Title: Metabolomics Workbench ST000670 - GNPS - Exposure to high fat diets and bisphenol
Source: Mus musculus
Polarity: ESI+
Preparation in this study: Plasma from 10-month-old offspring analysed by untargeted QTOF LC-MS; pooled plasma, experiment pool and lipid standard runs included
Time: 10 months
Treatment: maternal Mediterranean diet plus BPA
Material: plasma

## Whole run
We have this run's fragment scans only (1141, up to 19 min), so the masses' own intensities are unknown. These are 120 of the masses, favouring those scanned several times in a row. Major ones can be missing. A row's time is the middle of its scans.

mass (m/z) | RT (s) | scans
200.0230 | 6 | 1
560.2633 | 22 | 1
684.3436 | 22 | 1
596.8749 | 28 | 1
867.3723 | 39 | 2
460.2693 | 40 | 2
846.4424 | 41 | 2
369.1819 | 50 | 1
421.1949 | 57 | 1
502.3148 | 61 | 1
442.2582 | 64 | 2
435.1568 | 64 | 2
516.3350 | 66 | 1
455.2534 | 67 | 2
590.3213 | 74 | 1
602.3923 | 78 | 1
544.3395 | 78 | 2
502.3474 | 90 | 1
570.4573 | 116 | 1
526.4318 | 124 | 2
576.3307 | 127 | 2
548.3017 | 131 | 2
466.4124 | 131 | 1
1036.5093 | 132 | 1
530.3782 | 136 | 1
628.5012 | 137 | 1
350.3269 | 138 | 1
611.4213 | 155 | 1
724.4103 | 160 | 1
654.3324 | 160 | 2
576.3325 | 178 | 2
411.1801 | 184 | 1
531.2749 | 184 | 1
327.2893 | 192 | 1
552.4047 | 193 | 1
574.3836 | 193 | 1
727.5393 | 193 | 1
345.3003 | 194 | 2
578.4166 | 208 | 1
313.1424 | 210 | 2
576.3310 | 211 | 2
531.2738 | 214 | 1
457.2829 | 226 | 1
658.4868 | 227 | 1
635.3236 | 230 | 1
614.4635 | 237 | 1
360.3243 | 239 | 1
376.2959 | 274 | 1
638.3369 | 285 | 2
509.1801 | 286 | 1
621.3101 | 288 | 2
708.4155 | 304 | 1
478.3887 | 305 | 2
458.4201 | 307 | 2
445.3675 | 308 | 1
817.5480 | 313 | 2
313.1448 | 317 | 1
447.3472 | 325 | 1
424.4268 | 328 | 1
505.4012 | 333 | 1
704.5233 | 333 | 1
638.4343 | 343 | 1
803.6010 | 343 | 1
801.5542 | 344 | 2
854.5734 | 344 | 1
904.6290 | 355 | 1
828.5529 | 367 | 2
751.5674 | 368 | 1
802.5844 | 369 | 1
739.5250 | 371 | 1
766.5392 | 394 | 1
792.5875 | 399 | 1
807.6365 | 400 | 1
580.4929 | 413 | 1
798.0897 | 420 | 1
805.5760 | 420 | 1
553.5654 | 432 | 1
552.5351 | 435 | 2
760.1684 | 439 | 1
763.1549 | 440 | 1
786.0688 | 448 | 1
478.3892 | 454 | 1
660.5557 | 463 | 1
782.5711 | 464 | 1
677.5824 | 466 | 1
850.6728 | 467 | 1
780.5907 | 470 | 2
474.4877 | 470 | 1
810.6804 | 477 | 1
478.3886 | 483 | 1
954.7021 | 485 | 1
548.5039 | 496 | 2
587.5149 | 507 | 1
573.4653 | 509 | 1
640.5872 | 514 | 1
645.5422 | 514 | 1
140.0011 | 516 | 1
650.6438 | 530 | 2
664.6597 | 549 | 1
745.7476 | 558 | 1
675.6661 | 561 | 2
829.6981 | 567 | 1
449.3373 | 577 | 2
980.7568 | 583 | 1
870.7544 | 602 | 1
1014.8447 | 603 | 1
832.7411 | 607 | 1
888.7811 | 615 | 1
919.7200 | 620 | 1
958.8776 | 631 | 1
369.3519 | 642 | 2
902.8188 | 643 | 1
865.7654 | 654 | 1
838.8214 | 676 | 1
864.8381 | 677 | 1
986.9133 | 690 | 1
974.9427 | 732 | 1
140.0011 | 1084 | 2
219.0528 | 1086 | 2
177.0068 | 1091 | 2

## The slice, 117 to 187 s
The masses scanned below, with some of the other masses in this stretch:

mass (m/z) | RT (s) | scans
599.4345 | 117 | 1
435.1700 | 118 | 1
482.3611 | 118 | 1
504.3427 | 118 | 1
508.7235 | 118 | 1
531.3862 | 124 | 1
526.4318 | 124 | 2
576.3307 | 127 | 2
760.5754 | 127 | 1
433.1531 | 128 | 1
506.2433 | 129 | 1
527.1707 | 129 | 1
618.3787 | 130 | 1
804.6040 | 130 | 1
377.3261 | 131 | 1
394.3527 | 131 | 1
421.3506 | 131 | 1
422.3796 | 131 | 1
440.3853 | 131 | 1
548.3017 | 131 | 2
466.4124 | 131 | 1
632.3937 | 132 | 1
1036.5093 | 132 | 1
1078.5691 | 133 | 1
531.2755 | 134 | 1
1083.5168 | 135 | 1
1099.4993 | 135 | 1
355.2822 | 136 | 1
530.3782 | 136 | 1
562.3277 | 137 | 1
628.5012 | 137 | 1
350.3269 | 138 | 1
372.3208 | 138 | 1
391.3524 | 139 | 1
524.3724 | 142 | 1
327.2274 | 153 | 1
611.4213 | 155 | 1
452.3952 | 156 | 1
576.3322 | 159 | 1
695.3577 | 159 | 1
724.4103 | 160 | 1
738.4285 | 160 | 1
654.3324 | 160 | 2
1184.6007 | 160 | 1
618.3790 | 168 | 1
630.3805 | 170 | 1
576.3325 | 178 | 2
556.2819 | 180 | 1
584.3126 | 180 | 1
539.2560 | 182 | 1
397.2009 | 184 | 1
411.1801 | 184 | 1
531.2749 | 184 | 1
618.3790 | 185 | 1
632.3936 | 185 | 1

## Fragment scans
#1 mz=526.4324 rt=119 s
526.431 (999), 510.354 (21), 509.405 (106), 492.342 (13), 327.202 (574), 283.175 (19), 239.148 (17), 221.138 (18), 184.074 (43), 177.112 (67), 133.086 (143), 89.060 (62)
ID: C27H60NO8+; most likely C27H56O8 as [M+NH4]+. No structure assigned. Estimated probability 0.91. Likely class: Organooxygen compounds.
Assigned peaks:
  526.431 = C27H60NO8+ precursor
  509.405 = C27H57O8+ (NH3 lost)
  327.202 = C14H31O8+

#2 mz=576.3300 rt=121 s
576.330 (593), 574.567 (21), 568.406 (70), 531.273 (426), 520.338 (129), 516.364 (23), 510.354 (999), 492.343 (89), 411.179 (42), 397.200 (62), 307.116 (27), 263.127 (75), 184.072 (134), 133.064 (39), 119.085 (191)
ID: Precursor loses C2H7N to 531.273. Fragments with one fitting formula: 119.085 C9H11+.

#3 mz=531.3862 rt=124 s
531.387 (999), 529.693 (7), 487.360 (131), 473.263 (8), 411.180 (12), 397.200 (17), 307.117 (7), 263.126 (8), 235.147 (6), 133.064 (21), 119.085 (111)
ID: Comes out with scan 1, and together they fit one molecule, C27H56O8, as [M+NH4]+ there and [M+Na]+ here. So this ion is probably C27H56NaO8+.
Assigned peaks:
  531.387 = C27H56NaO8+ precursor
  133.064 = C9H9O+
  119.085 = C9H11+

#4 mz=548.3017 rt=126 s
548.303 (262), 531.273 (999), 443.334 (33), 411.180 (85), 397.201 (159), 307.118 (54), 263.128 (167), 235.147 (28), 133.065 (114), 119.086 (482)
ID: C33H42NO6+; most likely C33H38O6 as [M+NH4]+. No structure assigned. Estimated probability 0.90.
Assigned peaks:
  548.303 = C33H42NO6+ precursor
  531.273 = C33H39O6+ (NH3 lost)
  411.180 = C24H27O6+
  397.201 = C24H29O5+
  307.118 = C16H19O6+
  263.128 = C15H19O4+
  133.065 = C9H9O+
  119.086 = C9H11+

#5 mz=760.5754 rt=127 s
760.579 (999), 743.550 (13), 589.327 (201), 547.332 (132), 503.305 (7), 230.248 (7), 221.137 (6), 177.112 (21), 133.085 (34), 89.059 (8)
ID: Ion formula probably C38H82NO13+.

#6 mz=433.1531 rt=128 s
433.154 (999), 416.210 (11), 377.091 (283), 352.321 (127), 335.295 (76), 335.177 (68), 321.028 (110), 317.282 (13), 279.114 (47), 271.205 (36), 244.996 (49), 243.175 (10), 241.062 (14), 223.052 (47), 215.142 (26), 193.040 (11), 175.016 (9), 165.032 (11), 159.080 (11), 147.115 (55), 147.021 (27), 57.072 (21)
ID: Precursor loses C4H8 to 377.091, H3PO4 to 335.177.

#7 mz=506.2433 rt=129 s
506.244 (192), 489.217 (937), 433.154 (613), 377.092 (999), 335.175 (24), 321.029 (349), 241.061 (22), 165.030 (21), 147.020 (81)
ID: C23H42NO7P2+; most likely C23H38O7P2 as [M+NH4]+. No structure assigned. Estimated probability 0.81.
Ranked candidates for C23H38O7P2 [M+NH4]+:
  CC(C)(C)c1cc(C(C)(C)C)c(OP2OCC3(CO2)COP(=O)(O)OC3)c(C(C)(C)C)c1 (in silico) (18%)
  something else (82%)
Assigned peaks:
  506.244 = C23H42NO7P2+ precursor
  489.217 = C23H39O7P2+ (NH3 lost)
  433.154 = C19H31O7P2+ (C4H11N lost)
  377.092 = C15H23O7P2+
  321.029 = C11H15O7P2+
  147.020 = C5H8O3P+

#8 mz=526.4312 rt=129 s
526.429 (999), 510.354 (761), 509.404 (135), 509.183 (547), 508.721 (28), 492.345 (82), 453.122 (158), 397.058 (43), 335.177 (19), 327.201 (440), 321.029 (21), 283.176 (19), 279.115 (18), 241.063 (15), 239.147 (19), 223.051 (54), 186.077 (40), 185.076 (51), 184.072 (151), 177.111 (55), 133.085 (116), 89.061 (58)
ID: C27H60NO8+; most likely C27H56O8 as [M+NH4]+. No structure assigned.

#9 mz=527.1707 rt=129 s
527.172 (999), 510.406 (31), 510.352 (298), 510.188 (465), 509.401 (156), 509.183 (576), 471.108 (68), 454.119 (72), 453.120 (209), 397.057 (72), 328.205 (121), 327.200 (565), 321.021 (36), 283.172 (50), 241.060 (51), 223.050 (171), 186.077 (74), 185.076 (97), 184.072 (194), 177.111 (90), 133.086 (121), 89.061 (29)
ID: Comes out with scan 7, and the two masses fit one molecule, C23H38O7P2, as [M+NH4]+ there and [M+K]+ here. Going by this scan only: Precursor loses C4H8 to 471.108. Fragments with one fitting formula: 89.061 C4H9O2+.

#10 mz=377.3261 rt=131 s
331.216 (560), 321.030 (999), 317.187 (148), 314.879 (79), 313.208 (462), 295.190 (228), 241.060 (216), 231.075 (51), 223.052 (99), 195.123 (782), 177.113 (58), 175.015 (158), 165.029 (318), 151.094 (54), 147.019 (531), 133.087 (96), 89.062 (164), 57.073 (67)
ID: C21H45O5+; most likely C21H44O5 as [M+H]+. No structure assigned.

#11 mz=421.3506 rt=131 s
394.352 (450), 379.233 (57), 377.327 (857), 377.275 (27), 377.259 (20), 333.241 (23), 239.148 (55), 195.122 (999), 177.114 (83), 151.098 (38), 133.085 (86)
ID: C23H49O6+; most likely C23H48O6 as [M+H]+. No structure assigned. Estimated probability 0.89. Likely class: Organooxygen compounds.
Ranked candidates for C23H48O6 [M+H]+:
  2-[2-[2-[2-(2-tridecoxyethoxy)ethoxy]ethoxy]ethoxy]ethanol, CCCCCCCCCCCCCOCCOCCOCCOCCOCCO (50%)
  CC(C)CCCCCCCCCCOCCOCCOCCOCCOCCO (6%)
  something else (44%)
Assigned peaks:
  377.327 = C21H45O5+ (C2H4O lost)
  239.148 = C10H23O6+
  195.122 = C8H19O5+

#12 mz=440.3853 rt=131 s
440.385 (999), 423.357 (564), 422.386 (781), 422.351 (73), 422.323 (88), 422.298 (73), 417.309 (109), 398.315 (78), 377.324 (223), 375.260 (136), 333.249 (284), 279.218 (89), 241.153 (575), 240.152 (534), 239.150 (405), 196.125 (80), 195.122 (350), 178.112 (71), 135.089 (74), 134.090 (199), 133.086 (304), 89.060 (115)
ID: Ion formula probably C23H52NO6+. The selected precursor is its M+2 isotope peak.

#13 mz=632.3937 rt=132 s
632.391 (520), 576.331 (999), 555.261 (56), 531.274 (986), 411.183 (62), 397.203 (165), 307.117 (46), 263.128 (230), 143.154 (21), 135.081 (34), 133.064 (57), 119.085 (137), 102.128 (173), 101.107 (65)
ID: Candidate ion formulas, none certain: C39H54NO6+, score 0.26. Precursor loses C4H8 to 576.331. Fragments with one fitting formula: 119.085 C9H11+, 102.128 C6H16N+, 101.107 C5H13N2+.

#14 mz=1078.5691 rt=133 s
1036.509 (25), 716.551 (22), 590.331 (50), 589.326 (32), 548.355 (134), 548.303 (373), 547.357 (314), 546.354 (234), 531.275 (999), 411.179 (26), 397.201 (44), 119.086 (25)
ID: Comes out with scan 4, and the two masses fit one molecule, C33H38O6, as [M+NH4]+ there and [2M+NH4]+ here. That would make the ion C66H80NO12+.

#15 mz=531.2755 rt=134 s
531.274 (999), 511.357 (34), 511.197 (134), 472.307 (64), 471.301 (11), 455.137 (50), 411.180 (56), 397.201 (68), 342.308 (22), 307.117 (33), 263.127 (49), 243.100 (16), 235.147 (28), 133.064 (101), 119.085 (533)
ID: Elutes with scan 4, and together they fit one molecule, C33H38O6, as [M+NH4]+ there and [M+H]+ here. That would make the ion C33H39O6+.
Assigned peaks:
  531.274 = C33H39O6+ precursor
  411.180 = C24H27O6+
  397.201 = C24H29O5+
  307.117 = C16H19O6+
  263.127 = C15H19O4+
  235.147 = C18H19+
  133.064 = C9H9O+
  119.085 = C9H11+

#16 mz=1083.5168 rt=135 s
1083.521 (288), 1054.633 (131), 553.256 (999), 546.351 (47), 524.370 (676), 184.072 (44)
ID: Elutes with scan 4, and together they fit one molecule, C33H38O6, as [M+NH4]+ there and [2M+Na]+ here. The ion is then C66H76NaO12+.

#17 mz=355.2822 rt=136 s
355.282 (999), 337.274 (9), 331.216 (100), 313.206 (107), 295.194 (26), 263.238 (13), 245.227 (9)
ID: The ion is C19H40NaO4+. Another ion of the same compound would help confirm this.

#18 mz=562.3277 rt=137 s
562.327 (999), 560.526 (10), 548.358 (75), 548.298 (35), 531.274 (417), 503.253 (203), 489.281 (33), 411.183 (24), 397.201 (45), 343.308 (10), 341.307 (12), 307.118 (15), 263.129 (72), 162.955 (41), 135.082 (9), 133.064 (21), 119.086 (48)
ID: Ion formula probably C26H54KNO7P+. This scan alone may not settle the call.

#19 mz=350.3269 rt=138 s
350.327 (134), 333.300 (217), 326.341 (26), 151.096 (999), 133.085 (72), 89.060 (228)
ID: Tentatively 2-[2-(2-tridecoxyethoxy)ethoxy]ethanol, CCCCCCCCCCCCCOCCOCCOCCO or a related isomer (C19H40O4, [M+NH4]+). Estimated probability 0.51. Likely class: Organooxygen compounds.
Assigned peaks:
  350.327 = C19H44NO4+ precursor
  333.300 = C19H41O4+ (NH3 lost)
  151.096 = C6H15O4+

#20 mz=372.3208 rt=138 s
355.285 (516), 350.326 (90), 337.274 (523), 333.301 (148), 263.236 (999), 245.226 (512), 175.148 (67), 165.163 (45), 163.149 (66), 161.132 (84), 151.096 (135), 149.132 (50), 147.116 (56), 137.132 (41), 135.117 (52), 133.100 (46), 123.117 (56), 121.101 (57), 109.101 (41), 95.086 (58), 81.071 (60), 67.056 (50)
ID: Candidate ion formulas, none certain: C20H42N3O3+, score 0.10. Fragments with one fitting formula: 163.149 C12H19+, 161.132 C12H17+, 149.132 C11H17+, 135.117 C10H15+, 123.117 C9H15+, 121.101 C9H13+, 95.086 C7H11+.

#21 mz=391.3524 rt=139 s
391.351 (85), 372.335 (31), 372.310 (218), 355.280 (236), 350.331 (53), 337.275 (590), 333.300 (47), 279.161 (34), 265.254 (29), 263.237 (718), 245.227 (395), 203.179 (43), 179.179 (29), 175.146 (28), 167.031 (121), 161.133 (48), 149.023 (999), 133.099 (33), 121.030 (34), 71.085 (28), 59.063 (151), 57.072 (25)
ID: Ion formula probably C21H47N2O4+. Another ion of the same compound would help confirm this.

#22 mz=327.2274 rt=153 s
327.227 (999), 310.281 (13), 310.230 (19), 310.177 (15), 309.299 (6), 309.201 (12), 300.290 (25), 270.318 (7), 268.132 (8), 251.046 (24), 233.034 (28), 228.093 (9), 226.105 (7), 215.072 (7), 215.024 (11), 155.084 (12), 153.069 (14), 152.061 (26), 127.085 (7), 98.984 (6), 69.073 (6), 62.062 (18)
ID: Unassigned.

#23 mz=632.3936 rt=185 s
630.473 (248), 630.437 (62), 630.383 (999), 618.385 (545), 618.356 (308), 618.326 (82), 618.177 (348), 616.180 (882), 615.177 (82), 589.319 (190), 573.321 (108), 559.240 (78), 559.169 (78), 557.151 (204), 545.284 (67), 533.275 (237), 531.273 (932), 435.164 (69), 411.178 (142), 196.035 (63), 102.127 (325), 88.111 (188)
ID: Precursor loses C3H9N to 573.321. Fragments with one fitting formula: 102.127 C6H16N+, 88.111 C5H14N+.

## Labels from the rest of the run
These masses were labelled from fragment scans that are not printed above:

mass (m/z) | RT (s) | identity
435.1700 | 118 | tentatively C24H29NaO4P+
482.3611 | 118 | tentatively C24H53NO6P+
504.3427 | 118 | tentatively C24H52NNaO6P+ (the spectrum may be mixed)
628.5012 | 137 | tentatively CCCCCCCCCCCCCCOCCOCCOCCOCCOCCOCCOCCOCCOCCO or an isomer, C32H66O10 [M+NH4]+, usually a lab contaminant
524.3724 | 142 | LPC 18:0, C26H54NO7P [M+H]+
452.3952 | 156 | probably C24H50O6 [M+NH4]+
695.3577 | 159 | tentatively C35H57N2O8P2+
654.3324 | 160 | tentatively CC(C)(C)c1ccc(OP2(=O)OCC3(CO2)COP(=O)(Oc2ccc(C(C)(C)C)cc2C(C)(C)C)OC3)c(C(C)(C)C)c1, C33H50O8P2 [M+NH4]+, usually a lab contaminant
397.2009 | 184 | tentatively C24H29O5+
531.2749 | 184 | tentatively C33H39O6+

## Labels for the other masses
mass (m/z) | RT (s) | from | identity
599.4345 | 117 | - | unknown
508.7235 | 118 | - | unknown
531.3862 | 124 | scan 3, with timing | probably [M+Na]+ of the molecule that gives 526.4318 (C27H56O8), in a PEG-type series, so probably a contaminant
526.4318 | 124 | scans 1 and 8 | probably C27H56O8 [M+NH4]+, in a PEG-type series, so probably a contaminant
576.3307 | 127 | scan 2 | unknown
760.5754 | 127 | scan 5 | tentatively C38H82NO13+
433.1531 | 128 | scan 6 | unknown
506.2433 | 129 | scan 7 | probably C23H38O7P2 [M+NH4]+
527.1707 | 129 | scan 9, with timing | probably [M+K]+ of the molecule that gives 506.2433 (C23H38O7P2)
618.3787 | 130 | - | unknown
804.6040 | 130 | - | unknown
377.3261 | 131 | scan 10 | probably C21H44O5 [M+H]+
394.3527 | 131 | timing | probably [M+NH4]+ of the molecule that gives 377.3261 (C21H44O5)
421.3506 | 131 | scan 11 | probably C23H48O6 [M+H]+
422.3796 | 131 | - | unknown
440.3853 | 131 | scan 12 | perhaps an isotope peak of C23H52NO6+
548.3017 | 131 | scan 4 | probably C33H38O6 [M+NH4]+
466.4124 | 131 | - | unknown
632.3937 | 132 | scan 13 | unknown
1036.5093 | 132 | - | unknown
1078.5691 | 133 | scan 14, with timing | probably [2M+NH4]+ of the molecule that gives 548.3017 (C33H38O6)
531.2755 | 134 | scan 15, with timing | probably [M+H]+ of the molecule that gives 548.3017 (C33H38O6)
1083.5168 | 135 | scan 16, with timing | probably [2M+Na]+ of the molecule that gives 548.3017 (C33H38O6)
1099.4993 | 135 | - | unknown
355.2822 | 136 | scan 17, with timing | probably [M+Na]+ of the molecule that gives 350.3269 (tentatively 2-[2-(2-tridecoxyethoxy)ethoxy]ethanol or an isomer), usually a lab contaminant
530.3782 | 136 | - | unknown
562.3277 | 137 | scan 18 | tentatively C26H54KNO7P+
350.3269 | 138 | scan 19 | tentatively 2-[2-(2-tridecoxyethoxy)ethoxy]ethanol or an isomer, C19H40O4 [M+NH4]+, usually a lab contaminant
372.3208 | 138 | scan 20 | unknown
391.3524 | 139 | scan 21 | tentatively C21H47N2O4+
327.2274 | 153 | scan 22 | unknown
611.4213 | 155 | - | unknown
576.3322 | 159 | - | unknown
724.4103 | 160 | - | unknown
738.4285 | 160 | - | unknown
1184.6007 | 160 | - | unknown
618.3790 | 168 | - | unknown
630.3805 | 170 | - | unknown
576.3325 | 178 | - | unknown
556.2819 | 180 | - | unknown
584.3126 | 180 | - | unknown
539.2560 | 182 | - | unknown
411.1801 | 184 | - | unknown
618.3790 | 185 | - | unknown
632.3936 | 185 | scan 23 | unknown

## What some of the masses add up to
- At 124 s, 2 masses probably come from one molecule, C27H56O8, in a PEG-type series, so probably a contaminant: 526.4318 [M+NH4]+ and 531.3862 [M+Na]+.
- At 129 s, 2 masses probably come from one molecule, C23H38O7P2: 506.2433 [M+NH4]+ and 527.1707 [M+K]+.
- At 131 s, 2 masses probably come from one molecule, C21H44O5: 377.3261 [M+H]+ and 394.3527 [M+NH4]+.
- At 131 s, 4 masses probably come from one molecule, C33H38O6: 548.3017 [M+NH4]+, 531.2755 [M+H]+, 1083.5168 [2M+Na]+ and 1078.5691 [2M+NH4]+.
- At 138 s, 2 masses probably come from one molecule, tentatively 2-[2-(2-tridecoxyethoxy)ethoxy]ethanol or an isomer (C19H40O4), usually a lab contaminant: 350.3269 [M+NH4]+ and 355.2822 [M+Na]+.